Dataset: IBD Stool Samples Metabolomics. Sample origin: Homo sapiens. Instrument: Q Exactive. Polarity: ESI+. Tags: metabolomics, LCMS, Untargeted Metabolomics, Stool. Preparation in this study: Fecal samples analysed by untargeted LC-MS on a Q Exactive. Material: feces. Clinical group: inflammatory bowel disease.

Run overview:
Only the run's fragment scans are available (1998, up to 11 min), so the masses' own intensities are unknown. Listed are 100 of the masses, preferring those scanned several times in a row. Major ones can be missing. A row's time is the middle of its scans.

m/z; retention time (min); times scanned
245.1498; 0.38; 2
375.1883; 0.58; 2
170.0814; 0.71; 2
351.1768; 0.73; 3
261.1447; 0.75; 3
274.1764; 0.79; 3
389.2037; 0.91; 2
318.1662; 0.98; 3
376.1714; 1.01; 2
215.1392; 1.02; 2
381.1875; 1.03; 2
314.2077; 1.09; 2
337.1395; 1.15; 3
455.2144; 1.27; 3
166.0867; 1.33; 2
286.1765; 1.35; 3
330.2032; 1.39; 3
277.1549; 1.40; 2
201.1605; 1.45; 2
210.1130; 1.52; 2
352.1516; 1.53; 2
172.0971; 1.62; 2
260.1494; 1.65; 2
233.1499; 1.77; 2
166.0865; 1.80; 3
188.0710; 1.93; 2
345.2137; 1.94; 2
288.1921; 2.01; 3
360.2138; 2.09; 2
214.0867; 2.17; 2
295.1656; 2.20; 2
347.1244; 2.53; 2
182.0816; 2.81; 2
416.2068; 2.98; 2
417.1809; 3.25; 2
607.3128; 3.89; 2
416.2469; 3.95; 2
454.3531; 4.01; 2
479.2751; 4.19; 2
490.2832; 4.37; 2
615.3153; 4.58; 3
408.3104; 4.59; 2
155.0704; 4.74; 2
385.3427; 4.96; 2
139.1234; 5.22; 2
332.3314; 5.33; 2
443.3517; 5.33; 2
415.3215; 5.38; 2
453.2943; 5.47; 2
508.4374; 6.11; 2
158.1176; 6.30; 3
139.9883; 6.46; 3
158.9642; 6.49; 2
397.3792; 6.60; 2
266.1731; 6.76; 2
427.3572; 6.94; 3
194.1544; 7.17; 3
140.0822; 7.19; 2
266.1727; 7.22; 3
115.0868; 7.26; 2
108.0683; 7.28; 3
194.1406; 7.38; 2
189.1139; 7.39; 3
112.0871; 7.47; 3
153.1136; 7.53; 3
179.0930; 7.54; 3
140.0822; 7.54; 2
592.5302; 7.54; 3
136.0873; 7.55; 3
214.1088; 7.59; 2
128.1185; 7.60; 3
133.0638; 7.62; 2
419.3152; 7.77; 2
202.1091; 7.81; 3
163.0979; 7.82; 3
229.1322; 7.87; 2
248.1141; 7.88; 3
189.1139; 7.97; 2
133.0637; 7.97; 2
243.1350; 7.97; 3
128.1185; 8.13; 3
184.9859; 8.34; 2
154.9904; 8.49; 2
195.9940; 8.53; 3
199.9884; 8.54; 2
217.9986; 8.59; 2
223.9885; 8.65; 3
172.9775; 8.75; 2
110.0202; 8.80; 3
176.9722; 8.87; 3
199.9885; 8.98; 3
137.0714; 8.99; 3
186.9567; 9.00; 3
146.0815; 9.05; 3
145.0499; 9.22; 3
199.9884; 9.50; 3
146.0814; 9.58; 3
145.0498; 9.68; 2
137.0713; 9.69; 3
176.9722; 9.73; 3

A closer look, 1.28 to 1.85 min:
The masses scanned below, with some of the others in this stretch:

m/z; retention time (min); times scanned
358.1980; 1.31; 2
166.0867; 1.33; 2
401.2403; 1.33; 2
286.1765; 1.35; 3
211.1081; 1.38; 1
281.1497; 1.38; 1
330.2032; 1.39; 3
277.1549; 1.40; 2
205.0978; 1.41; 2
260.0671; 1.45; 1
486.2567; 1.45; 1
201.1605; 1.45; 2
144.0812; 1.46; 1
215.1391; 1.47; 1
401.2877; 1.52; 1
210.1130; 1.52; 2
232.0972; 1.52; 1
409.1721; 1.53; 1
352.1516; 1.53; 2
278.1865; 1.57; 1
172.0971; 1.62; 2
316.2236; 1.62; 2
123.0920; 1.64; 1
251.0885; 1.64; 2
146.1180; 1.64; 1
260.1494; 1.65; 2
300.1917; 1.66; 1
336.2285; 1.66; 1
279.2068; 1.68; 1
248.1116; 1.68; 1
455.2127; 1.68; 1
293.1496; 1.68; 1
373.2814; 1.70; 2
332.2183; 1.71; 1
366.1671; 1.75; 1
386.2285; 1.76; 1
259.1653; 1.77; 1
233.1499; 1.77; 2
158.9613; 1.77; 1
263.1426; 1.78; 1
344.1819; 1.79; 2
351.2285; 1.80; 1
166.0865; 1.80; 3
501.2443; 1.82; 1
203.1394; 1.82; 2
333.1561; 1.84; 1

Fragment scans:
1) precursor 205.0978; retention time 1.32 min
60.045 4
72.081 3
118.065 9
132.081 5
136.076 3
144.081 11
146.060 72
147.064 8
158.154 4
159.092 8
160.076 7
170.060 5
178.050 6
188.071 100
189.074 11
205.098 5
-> Tentative: Tryptophan (C11H12N2O2, [M+H]+), NC(Cc1c[nH]c2ccccc12)C(=O)O, or a close isomer. The spectrum does not separate it from O=C(O)CNCc1c[nH]c2ccccc12.
Peak formulas, by exact mass: 118.065 = C8H8N+; 132.081 = C9H10N+; 144.081 = C10H10N+; 146.060 = C9H8NO+; 159.092 = C10H11N2+; 160.076 = C10H10NO+; 170.060 = C11H8NO+; 188.071 = C11H10NO2+; 205.098 = C11H13N2O2+ precursor

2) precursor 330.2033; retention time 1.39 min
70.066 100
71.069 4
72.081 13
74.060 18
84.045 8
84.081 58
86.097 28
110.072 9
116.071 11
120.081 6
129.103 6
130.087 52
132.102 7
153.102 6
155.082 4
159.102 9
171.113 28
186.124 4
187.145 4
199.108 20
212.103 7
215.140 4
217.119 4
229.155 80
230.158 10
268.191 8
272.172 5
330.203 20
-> Likely formula C15H27N3O5 ([M+H]+, ion C15H28N3O5+). Confidence 0.85.
Peak formulas, by exact mass: 70.066 = C4H8N+; 72.081 = C4H10N+; 74.060 = C3H8NO+; 84.045 = C4H6NO+; 84.081 = C5H10N+; 86.097 = C5H12N+; 110.072 = C5H8N3+; 116.071 = C5H10NO2+; 120.081 = C8H10N+; 129.103 = C6H13N2O+; 130.087 = C6H12NO2+; 132.102 = C6H14NO2+; 153.102 = C8H13N2O+; 155.082 = C7H11N2O2+; 159.102 = C8H15O3+; 171.113 = C8H15N2O2+; 187.145 = C9H19N2O2+; 199.108 = C9H15N2O3+; 212.103 = C9H14N3O3+; 215.140 = C10H19N2O3+; 229.155 = C11H21N2O3+; 330.203 = C15H28N3O5+ precursor

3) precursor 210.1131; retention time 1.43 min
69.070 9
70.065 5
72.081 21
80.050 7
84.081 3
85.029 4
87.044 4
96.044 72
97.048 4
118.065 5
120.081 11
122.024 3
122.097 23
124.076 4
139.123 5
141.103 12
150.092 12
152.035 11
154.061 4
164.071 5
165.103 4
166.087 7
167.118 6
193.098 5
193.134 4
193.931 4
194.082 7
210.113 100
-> Ion formula C11H16NO3+; adduct and structure open. Confidence 0.92.
Peak formulas, by exact mass: 69.070 = C5H9+; 70.065 = C4H8N+; 72.081 = C4H10N+; 80.050 = C5H6N+; 84.081 = C5H10N+; 85.029 = C4H5O2+; 87.044 = C4H7O2+; 96.044 = C5H6NO+; 118.065 = C8H8N+; 120.081 = C8H10N+; 122.024 = C6H4NO2+; 122.097 = C8H12N+; 124.076 = C7H10NO+; 150.092 = C9H12NO+; 152.035 = C7H6NO3+; 164.071 = C9H10NO2+; 166.087 = C9H12NO2+; 194.082 = C10H12NO3+; 210.113 = C11H16NO3+ precursor

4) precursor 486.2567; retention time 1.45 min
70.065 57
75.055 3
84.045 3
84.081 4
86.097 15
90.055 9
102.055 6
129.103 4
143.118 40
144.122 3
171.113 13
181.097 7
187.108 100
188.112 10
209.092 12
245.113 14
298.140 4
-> Likely formula C21H35N5O8 ([M+H]+, ion C21H36N5O8+). Confidence 0.97.
Peak formulas, by exact mass: 70.065 = C4H8N+; 84.081 = C5H10N+; 86.097 = C5H12N+; 90.055 = C3H8NO2+; 102.055 = C4H8NO2+; 129.103 = C6H13N2O+; 143.118 = C7H15N2O+; 171.113 = C8H15N2O2+; 181.097 = C9H13N2O2+; 187.108 = C8H15N2O3+; 209.092 = C10H13N2O3+; 245.113 = C10H17N2O5+

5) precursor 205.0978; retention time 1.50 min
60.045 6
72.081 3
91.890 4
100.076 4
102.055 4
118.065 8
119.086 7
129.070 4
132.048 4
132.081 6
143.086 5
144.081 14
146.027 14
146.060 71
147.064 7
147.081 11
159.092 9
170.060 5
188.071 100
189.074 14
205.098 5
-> Formula C11H12N2O2, ion [M+H]+. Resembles Tryptophan (OC(=O)C(N)Cc1c[nH]c2ccccc12) but not peak for peak; possibly an isomer. The isomer O=C(O)CNCc1c[nH]c2ccccc12 fits about as well.
Peak formulas, by exact mass: 118.065 = C8H8N+; 132.081 = C9H10N+; 144.081 = C10H10N+; 146.060 = C9H8NO+; 159.092 = C10H11N2+; 170.060 = C11H8NO+; 188.071 = C11H10NO2+; 205.098 = C11H13N2O2+ precursor

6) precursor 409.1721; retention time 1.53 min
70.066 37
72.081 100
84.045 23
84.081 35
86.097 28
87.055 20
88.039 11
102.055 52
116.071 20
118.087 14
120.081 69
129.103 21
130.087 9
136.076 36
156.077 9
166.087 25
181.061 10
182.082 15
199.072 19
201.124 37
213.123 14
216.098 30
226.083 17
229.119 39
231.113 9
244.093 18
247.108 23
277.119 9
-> Likely formula C18H24N4O7 ([M+H]+, ion C18H25N4O7+). This scan alone may not settle the call. Confidence 0.91.
Ranked candidates for C18H24N4O7 [M+H]+: Asn-Glu-Phe, NC(=O)CC(N)C(=O)NC(CCC(=O)O)C(=O)NC(Cc1ccccc1)C(=O)O: 0.25; Glu-Asn-Phe, NC(=O)CC(NC(=O)C(N)CCC(=O)O)C(=O)NC(Cc1ccccc1)C(=O)O: 0.06; not listed: 0.69
Peak formulas, by exact mass: 70.066 = C4H8N+; 72.081 = C4H10N+; 84.045 = C4H6NO+; 84.081 = C5H10N+; 86.097 = C5H12N+; 87.055 = C3H7N2O+; 88.039 = C3H6NO2+; 102.055 = C4H8NO2+; 116.071 = C5H10NO2+; 118.087 = C5H12NO2+; 120.081 = C8H10N+; 129.103 = C6H13N2O+; 130.087 = C6H12NO2+; 136.076 = C8H10NO+; 156.077 = C6H10N3O2+; 166.087 = C9H12NO2+; 181.061 = C8H9N2O3+; 182.082 = C9H12NO3+; 199.072 = C8H11N2O4+; 201.124 = C9H17N2O3+; 213.123 = C10H17N2O3+; 216.098 = C8H14N3O4+; 226.083 = C9H12N3O4+; 229.119 = C10H17N2O4+; 231.113 = C13H15N2O2+; 244.093 = C9H14N3O5+; 247.108 = C13H15N2O3+; 277.119 = C14H17N2O4+

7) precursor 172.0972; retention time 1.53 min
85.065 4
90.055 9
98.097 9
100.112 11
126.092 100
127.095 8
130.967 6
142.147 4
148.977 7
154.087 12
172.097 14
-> Likely formula C8H13NO3 ([M+H]+, ion C8H14NO3+). Confidence 0.77.
Peak formulas, by exact mass: 90.055 = C3H8NO2+; 98.097 = C6H12N+; 100.112 = C6H14N+; 126.092 = C7H12NO+; 154.087 = C8H12NO2+; 172.097 = C8H14NO3+ precursor

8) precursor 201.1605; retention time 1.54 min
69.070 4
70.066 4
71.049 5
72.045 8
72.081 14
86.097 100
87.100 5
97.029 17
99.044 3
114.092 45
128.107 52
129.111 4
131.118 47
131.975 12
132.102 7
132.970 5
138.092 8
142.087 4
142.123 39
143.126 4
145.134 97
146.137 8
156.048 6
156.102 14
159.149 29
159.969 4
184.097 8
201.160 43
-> [M+H]+ of C10H20N2O2; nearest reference CCC(=O)NCCCCCNC(C)=O, or a close isomer.
Peak formulas, by exact mass: 69.070 = C5H9+; 70.066 = C4H8N+; 72.045 = C3H6NO+; 72.081 = C4H10N+; 86.097 = C5H12N+; 114.092 = C6H12NO+; 128.107 = C7H14NO+; 131.118 = C6H15N2O+; 138.092 = C8H12NO+; 142.123 = C8H16NO+; 145.134 = C7H17N2O+; 159.149 = C8H19N2O+; 201.160 = C10H21N2O2+ precursor

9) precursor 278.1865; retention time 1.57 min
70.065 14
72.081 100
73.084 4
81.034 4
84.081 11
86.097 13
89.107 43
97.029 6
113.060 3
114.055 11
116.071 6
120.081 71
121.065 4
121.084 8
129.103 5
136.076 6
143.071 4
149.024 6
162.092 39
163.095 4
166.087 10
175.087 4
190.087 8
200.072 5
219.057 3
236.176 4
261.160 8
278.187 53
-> Likely 2-acetamido-N-(4-aminobutyl)-3-phenylpropanamide, CC(=O)NC(Cc1ccccc1)C(=O)NCCCCN (C15H23N3O2, [M+H]+). Confidence 0.72. Class: Carboxylic acids and derivatives.
Ranked candidates for C15H23N3O2 [M+H]+: 2-acetamido-N-(4-aminobutyl)-3-phenylpropanamide, CC(=O)NC(Cc1ccccc1)C(=O)NCCCCN: 0.72; not listed: 0.28
Peak formulas, by exact mass: 70.065 = C4H8N+; 72.081 = C4H10N+ (*CCCCN); 84.081 = C5H10N+; 86.097 = C5H12N+; 89.107 = C4H13N2+ (*NCCCCN); 97.029 = C5H5O2+; 114.055 = C5H8NO2+; 116.071 = C5H10NO2+; 120.081 = C8H10N+ phenylalanine immonium; 129.103 = C6H13N2O+; 136.076 = C8H10NO+; 162.092 = C10H12NO+ (*C(Cc1ccccc1)NC(C)=O); 166.087 = C9H12NO2+; 175.087 = C10H11N2O+; 190.087 = C11H12NO2+ (*C(=O)C(Cc1ccccc1)NC(C)=O); 261.160 = C15H21N2O2+; 278.187 = C15H24N3O2+ precursor

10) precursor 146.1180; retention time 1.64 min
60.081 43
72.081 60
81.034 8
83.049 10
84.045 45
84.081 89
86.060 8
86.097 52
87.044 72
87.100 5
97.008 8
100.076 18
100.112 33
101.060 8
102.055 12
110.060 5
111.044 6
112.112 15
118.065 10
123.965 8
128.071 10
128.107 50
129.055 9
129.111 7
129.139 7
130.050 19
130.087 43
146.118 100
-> Ion formula C7H16NO2+; adduct and structure open. Confidence 1.00.
Peak formulas, by exact mass: 60.081 = C3H10N+; 72.081 = C4H10N+; 83.049 = C5H7O+; 84.045 = C4H6NO+; 84.081 = C5H10N+; 86.060 = C4H8NO+; 86.097 = C5H12N+; 87.044 = C4H7O2+; 100.076 = C5H10NO+; 100.112 = C6H14N+; 101.060 = C5H9O2+; 102.055 = C4H8NO2+; 128.107 = C7H14NO+; 130.087 = C6H12NO2+; 146.118 = C7H16NO2+ precursor

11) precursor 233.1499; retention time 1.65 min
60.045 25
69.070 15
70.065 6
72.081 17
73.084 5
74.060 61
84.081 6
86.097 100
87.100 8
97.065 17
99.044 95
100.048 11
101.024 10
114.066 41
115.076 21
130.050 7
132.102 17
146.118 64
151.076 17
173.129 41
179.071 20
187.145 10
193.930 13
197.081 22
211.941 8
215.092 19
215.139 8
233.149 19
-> Ion formula C10H21N2O4+; adduct and structure open. Confidence 1.00. Class: Carboxylic acids and derivatives.
Peak formulas, by exact mass: 60.045 = C2H6NO+; 69.070 = C5H9+; 70.065 = C4H8N+; 72.081 = C4H10N+; 74.060 = C3H8NO+; 84.081 = C5H10N+; 86.097 = C5H12N+; 97.065 = C6H9O+; 99.044 = C5H7O2+; 101.024 = C4H5O3+; 115.076 = C6H11O2+; 130.050 = C5H8NO3+; 132.102 = C6H14NO2+; 146.118 = C7H16NO2+; 151.076 = C9H11O2+; 173.129 = C8H17N2O2+; 187.145 = C9H19N2O2+; 215.139 = C10H19N2O3+; 233.149 = C10H21N2O4+ precursor

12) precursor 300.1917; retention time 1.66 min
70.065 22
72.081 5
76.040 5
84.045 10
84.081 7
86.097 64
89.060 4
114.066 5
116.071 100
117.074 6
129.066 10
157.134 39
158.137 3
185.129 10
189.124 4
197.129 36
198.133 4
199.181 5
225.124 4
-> Likely formula C14H25N3O4 ([M+H]+, ion C14H26N3O4+). Confidence 0.95.
Ranked candidates for C14H25N3O4 [M+H]+: Ala-Ile-Pro, CCC(C)C(NC(=O)C(C)N)C(=O)N1CCCC1C(=O)O: 0.11; Ala-Leu-Pro, CC(C)CC(NC(=O)C(C)N)C(=O)N1CCCC1C(=O)O: 0.09; not listed: 0.80
Peak formulas, by exact mass: 70.065 = C4H8N+; 72.081 = C4H10N+; 76.040 = C2H6NO2+; 84.045 = C4H6NO+; 84.081 = C5H10N+; 86.097 = C5H12N+; 114.066 = C4H8N3O+; 116.071 = C5H10NO2+; 129.066 = C5H9N2O2+; 157.134 = C8H17N2O+; 185.129 = C9H17N2O2+; 197.129 = C10H17N2O2+; 199.181 = C11H23N2O+; 225.124 = C11H17N2O3+

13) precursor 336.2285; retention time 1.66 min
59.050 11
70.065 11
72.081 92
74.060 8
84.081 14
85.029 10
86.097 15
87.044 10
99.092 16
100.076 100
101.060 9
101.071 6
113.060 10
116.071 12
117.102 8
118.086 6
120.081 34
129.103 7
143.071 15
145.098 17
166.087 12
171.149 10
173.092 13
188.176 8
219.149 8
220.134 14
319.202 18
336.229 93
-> Likely formula C18H29N3O3 ([M+H]+, ion C18H30N3O3+). Confidence 0.82.
Ranked candidates for C18H29N3O3 [M+H]+: CC(=O)NCCCNCCCCNC(=O)CCc1ccc(O)cc1 (in silico): 0.13; not listed: 0.87
Peak formulas, by exact mass: 59.050 = C3H7O+; 70.065 = C4H8N+; 72.081 = C4H10N+; 74.060 = C3H8NO+; 84.081 = C5H10N+; 85.029 = C4H5O2+; 86.097 = C5H12N+; 87.044 = C4H7O2+; 99.092 = C5H11N2+; 100.076 = C5H10NO+; 101.060 = C5H9O2+; 101.071 = C4H9N2O+; 113.060 = C6H9O2+; 116.071 = C5H10NO2+; 117.102 = C5H13N2O+; 118.086 = C5H12NO2+; 120.081 = C8H10N+; 129.103 = C6H13N2O+; 143.071 = C7H11O3+; 145.098 = C6H13N2O2+; 166.087 = C9H12NO2+; 171.149 = C9H19N2O+; 173.092 = C7H13N2O3+; 188.176 = C9H22N3O+; 219.149 = C13H19N2O+; 220.134 = C13H18NO2+; 319.202 = C18H27N2O3+; 336.229 = C18H30N3O3+ precursor

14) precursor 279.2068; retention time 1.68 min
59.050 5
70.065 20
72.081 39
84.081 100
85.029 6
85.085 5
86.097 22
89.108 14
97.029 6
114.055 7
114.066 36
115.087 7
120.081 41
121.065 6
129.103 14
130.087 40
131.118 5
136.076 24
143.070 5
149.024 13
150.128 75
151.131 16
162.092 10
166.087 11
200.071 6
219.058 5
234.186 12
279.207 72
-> Best ion formula, uncertain: C16H27N2O2+. Confidence 0.54.
Peak formulas, by exact mass: 59.050 = C3H7O+; 70.065 = C4H8N+; 72.081 = C4H10N+; 84.081 = C5H10N+; 85.029 = C4H5O2+; 86.097 = C5H12N+; 89.108 = C4H13N2+; 97.029 = C5H5O2+; 114.055 = C5H8NO2+; 115.087 = C5H11N2O+; 120.081 = C8H10N+; 121.065 = C8H9O+; 129.103 = C6H13N2O+; 130.087 = C6H12NO2+; 131.118 = C6H15N2O+; 136.076 = C8H10NO+; 150.128 = C10H16N+; 162.092 = C10H12NO+; 166.087 = C9H12NO2+; 234.186 = C15H24NO+; 279.207 = C16H27N2O2+ precursor

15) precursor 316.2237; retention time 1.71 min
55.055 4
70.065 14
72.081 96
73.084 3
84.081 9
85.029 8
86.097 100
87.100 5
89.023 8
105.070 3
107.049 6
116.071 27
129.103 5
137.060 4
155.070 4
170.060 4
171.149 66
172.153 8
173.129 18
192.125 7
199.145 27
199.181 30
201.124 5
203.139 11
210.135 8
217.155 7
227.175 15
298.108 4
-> Likely formula C15H29N3O4 ([M+H]+, ion C15H30N3O4+). Confidence 0.97.
Peak formulas, by exact mass: 70.065 = C4H8N+; 72.081 = C4H10N+; 84.081 = C5H10N+; 85.029 = C4H5O2+; 86.097 = C5H12N+; 89.023 = C3H5O3+; 107.049 = C7H7O+; 116.071 = C5H10NO2+; 129.103 = C6H13N2O+; 155.070 = C8H11O3+; 171.149 = C9H19N2O+; 173.129 = C8H17N2O2+; 199.145 = C10H19N2O2+; 199.181 = C11H23N2O+; 201.124 = C9H17N2O3+; 203.139 = C9H19N2O3+; 217.155 = C10H21N2O3+; 227.175 = C12H23N2O2+

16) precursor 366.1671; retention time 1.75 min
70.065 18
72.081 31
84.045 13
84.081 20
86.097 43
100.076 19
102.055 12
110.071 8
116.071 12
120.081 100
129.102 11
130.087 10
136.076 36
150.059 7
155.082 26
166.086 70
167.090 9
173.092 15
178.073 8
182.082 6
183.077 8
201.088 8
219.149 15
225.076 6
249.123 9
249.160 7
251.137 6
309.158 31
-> Tentatively Glu-Ala-Phe, CC(NC(=O)C(N)CCC(=O)O)C(=O)NC(Cc1ccccc1)C(=O)O or a related isomer (C17H23N3O6, [M+H]+). Confidence 0.52.
Ranked candidates for C17H23N3O6 [M+H]+: Glu-Ala-Phe, CC(NC(=O)C(N)CCC(=O)O)C(=O)NC(Cc1ccccc1)C(=O)O: 0.42; not listed: 0.58
Peak formulas, by exact mass: 70.065 = C4H8N+; 72.081 = C4H10N+; 84.045 = C4H6NO+; 84.081 = C5H10N+; 86.097 = C5H12N+; 100.076 = C5H10NO+; 102.055 = C4H8NO2+; 110.071 = C5H8N3+; 116.071 = C5H10NO2+; 120.081 = C8H10N+; 129.102 = C6H13N2O+; 130.087 = C6H12NO2+; 136.076 = C8H10NO+; 155.082 = C7H11N2O2+; 166.086 = C9H12NO2+; 173.092 = C7H13N2O3+; 182.082 = C9H12NO3+; 183.077 = C8H11N2O3+; 201.088 = C8H13N2O4+; 219.149 = C13H19N2O+; 225.076 = C11H13O5+; 249.123 = C13H17N2O3+; 249.160 = C14H21N2O2+; 309.158 = C16H23NO5+•

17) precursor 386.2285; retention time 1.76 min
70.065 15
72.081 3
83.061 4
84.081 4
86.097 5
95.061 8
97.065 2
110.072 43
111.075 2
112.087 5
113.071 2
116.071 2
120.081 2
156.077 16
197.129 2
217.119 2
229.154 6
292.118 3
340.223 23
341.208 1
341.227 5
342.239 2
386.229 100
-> Best ion formula, uncertain: C18H32N3O6+. Confidence 0.89.
Peak formulas, by exact mass: 70.065 = C4H8N+; 72.081 = C4H10N+; 83.061 = C4H7N2+; 84.081 = C5H10N+; 86.097 = C5H12N+; 95.061 = C5H7N2+; 110.072 = C5H8N3+; 112.087 = C5H10N3+; 113.071 = C5H9N2O+; 116.071 = C5H10NO2+; 156.077 = C6H10N3O2+; 217.119 = C9H17N2O4+; 229.154 = C11H21N2O3+; 340.223 = C17H30N3O4+; 342.239 = C17H32N3O4+; 386.229 = C18H32N3O6+ precursor

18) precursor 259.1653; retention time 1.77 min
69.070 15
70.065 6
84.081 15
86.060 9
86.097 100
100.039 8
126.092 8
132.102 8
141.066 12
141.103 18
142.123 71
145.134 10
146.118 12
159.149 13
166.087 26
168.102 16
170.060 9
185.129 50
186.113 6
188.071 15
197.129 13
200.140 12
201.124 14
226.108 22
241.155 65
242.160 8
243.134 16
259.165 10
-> Likely formula C12H22N2O4 ([M+H]+, ion C12H23N2O4+). Confidence 0.96. Class: Carboxylic acids and derivatives.
Ranked candidates for C12H22N2O4 [M+H]+: CCC(=O)NCCCCCNC(=O)CCC(=O)O (in silico): 0.18; not listed: 0.82
Peak formulas, by exact mass: 69.070 = C5H9+; 70.065 = C4H8N+; 84.081 = C5H10N+; 86.060 = C4H8NO+; 86.097 = C5H12N+; 100.039 = C4H6NO2+; 126.092 = C7H12NO+; 132.102 = C6H14NO2+; 141.066 = C6H9N2O2+; 141.103 = C7H13N2O+; 142.123 = C8H16NO+; 145.134 = C7H17N2O+; 146.118 = C7H16NO2+; 159.149 = C8H19N2O+; 166.087 = C9H12NO2+; 168.102 = C9H14NO2+; 185.129 = C9H17N2O2+; 186.113 = C9H16NO3+; 197.129 = C10H17N2O2+; 201.124 = C9H17N2O3+; 241.155 = C12H21N2O3+; 243.134 = C11H19N2O4+; 259.165 = C12H23N2O4+ precursor

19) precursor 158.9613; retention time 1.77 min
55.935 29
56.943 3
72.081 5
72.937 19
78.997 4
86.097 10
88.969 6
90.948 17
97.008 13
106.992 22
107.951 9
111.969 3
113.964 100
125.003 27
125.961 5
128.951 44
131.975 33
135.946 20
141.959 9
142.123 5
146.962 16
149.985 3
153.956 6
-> Reads as salt cluster ion. Confidence 0.80.

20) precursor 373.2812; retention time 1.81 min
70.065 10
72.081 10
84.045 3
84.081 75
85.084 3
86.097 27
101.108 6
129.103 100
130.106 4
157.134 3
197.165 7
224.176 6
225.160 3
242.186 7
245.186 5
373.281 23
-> Tentatively Lys-Ile-Leu, CCC(C)C(NC(=O)C(N)CCCCN)C(=O)NC(CC(C)C)C(=O)O or a related isomer (C18H36N4O4, [M+H]+). Confidence 0.52. Class: Polypeptides.
Peak formulas, by exact mass: 70.065 = C4H8N+; 72.081 = C4H10N+; 84.081 = C5H10N+; 86.097 = C5H12N+; 101.108 = C5H13N2+; 129.103 = C6H13N2O+; 197.165 = C11H21N2O+; 224.176 = C12H22N3O+; 242.186 = C12H24N3O2+; 245.186 = C12H25N2O3+; 373.281 = C18H37N4O4+ precursor

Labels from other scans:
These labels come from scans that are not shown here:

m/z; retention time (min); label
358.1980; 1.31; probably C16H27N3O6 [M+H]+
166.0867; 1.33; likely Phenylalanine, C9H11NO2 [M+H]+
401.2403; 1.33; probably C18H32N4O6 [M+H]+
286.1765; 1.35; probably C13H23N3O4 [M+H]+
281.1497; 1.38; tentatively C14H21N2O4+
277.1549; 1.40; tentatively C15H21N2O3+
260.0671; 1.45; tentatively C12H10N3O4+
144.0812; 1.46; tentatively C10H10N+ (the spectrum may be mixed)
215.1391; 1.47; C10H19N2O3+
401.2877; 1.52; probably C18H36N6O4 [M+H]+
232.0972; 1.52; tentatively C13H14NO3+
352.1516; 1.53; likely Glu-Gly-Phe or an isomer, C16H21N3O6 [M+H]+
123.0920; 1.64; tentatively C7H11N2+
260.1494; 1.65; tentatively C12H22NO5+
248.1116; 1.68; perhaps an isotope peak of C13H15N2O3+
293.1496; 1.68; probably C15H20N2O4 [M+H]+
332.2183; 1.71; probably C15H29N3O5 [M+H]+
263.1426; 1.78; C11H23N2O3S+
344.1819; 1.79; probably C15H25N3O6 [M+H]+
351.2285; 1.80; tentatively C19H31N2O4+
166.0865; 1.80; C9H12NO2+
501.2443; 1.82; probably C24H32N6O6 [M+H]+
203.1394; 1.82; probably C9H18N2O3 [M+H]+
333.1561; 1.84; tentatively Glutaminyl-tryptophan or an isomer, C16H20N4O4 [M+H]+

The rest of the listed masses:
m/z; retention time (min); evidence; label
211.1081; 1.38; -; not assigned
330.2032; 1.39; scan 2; probably C15H27N3O5 [M+H]+
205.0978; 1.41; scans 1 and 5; tentatively Tryptophan or an isomer, C11H12N2O2 [M+H]+
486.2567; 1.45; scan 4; probably C21H35N5O8 [M+H]+
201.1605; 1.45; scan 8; tentatively CCC(=O)NCCCCCNC(C)=O or an isomer, C10H20N2O2 [M+H]+
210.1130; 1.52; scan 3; C11H16NO3+
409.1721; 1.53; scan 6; probably C18H24N4O7 [M+H]+
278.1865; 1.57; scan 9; likely 2-acetamido-N-(4-aminobutyl)-3-phenylpropanamide, C15H23N3O2 [M+H]+
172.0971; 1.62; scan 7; probably C8H13NO3 [M+H]+
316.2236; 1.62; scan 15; probably C15H29N3O4 [M+H]+
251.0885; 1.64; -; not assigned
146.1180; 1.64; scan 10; C7H16NO2+
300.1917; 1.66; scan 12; probably C14H25N3O4 [M+H]+
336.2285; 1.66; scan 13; probably C18H29N3O3 [M+H]+
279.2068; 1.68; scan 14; tentatively C16H27N2O2+
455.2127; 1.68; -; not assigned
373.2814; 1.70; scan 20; tentatively Lys-Ile-Leu or an isomer, C18H36N4O4 [M+H]+
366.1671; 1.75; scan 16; tentatively Glu-Ala-Phe or an isomer, C17H23N3O6 [M+H]+
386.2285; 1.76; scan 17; tentatively C18H32N3O6+
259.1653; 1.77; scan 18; probably C12H22N2O4 [M+H]+
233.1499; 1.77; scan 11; C10H21N2O4+
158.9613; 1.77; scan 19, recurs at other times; probably a salt cluster ion (perhaps background, or a peak's tail)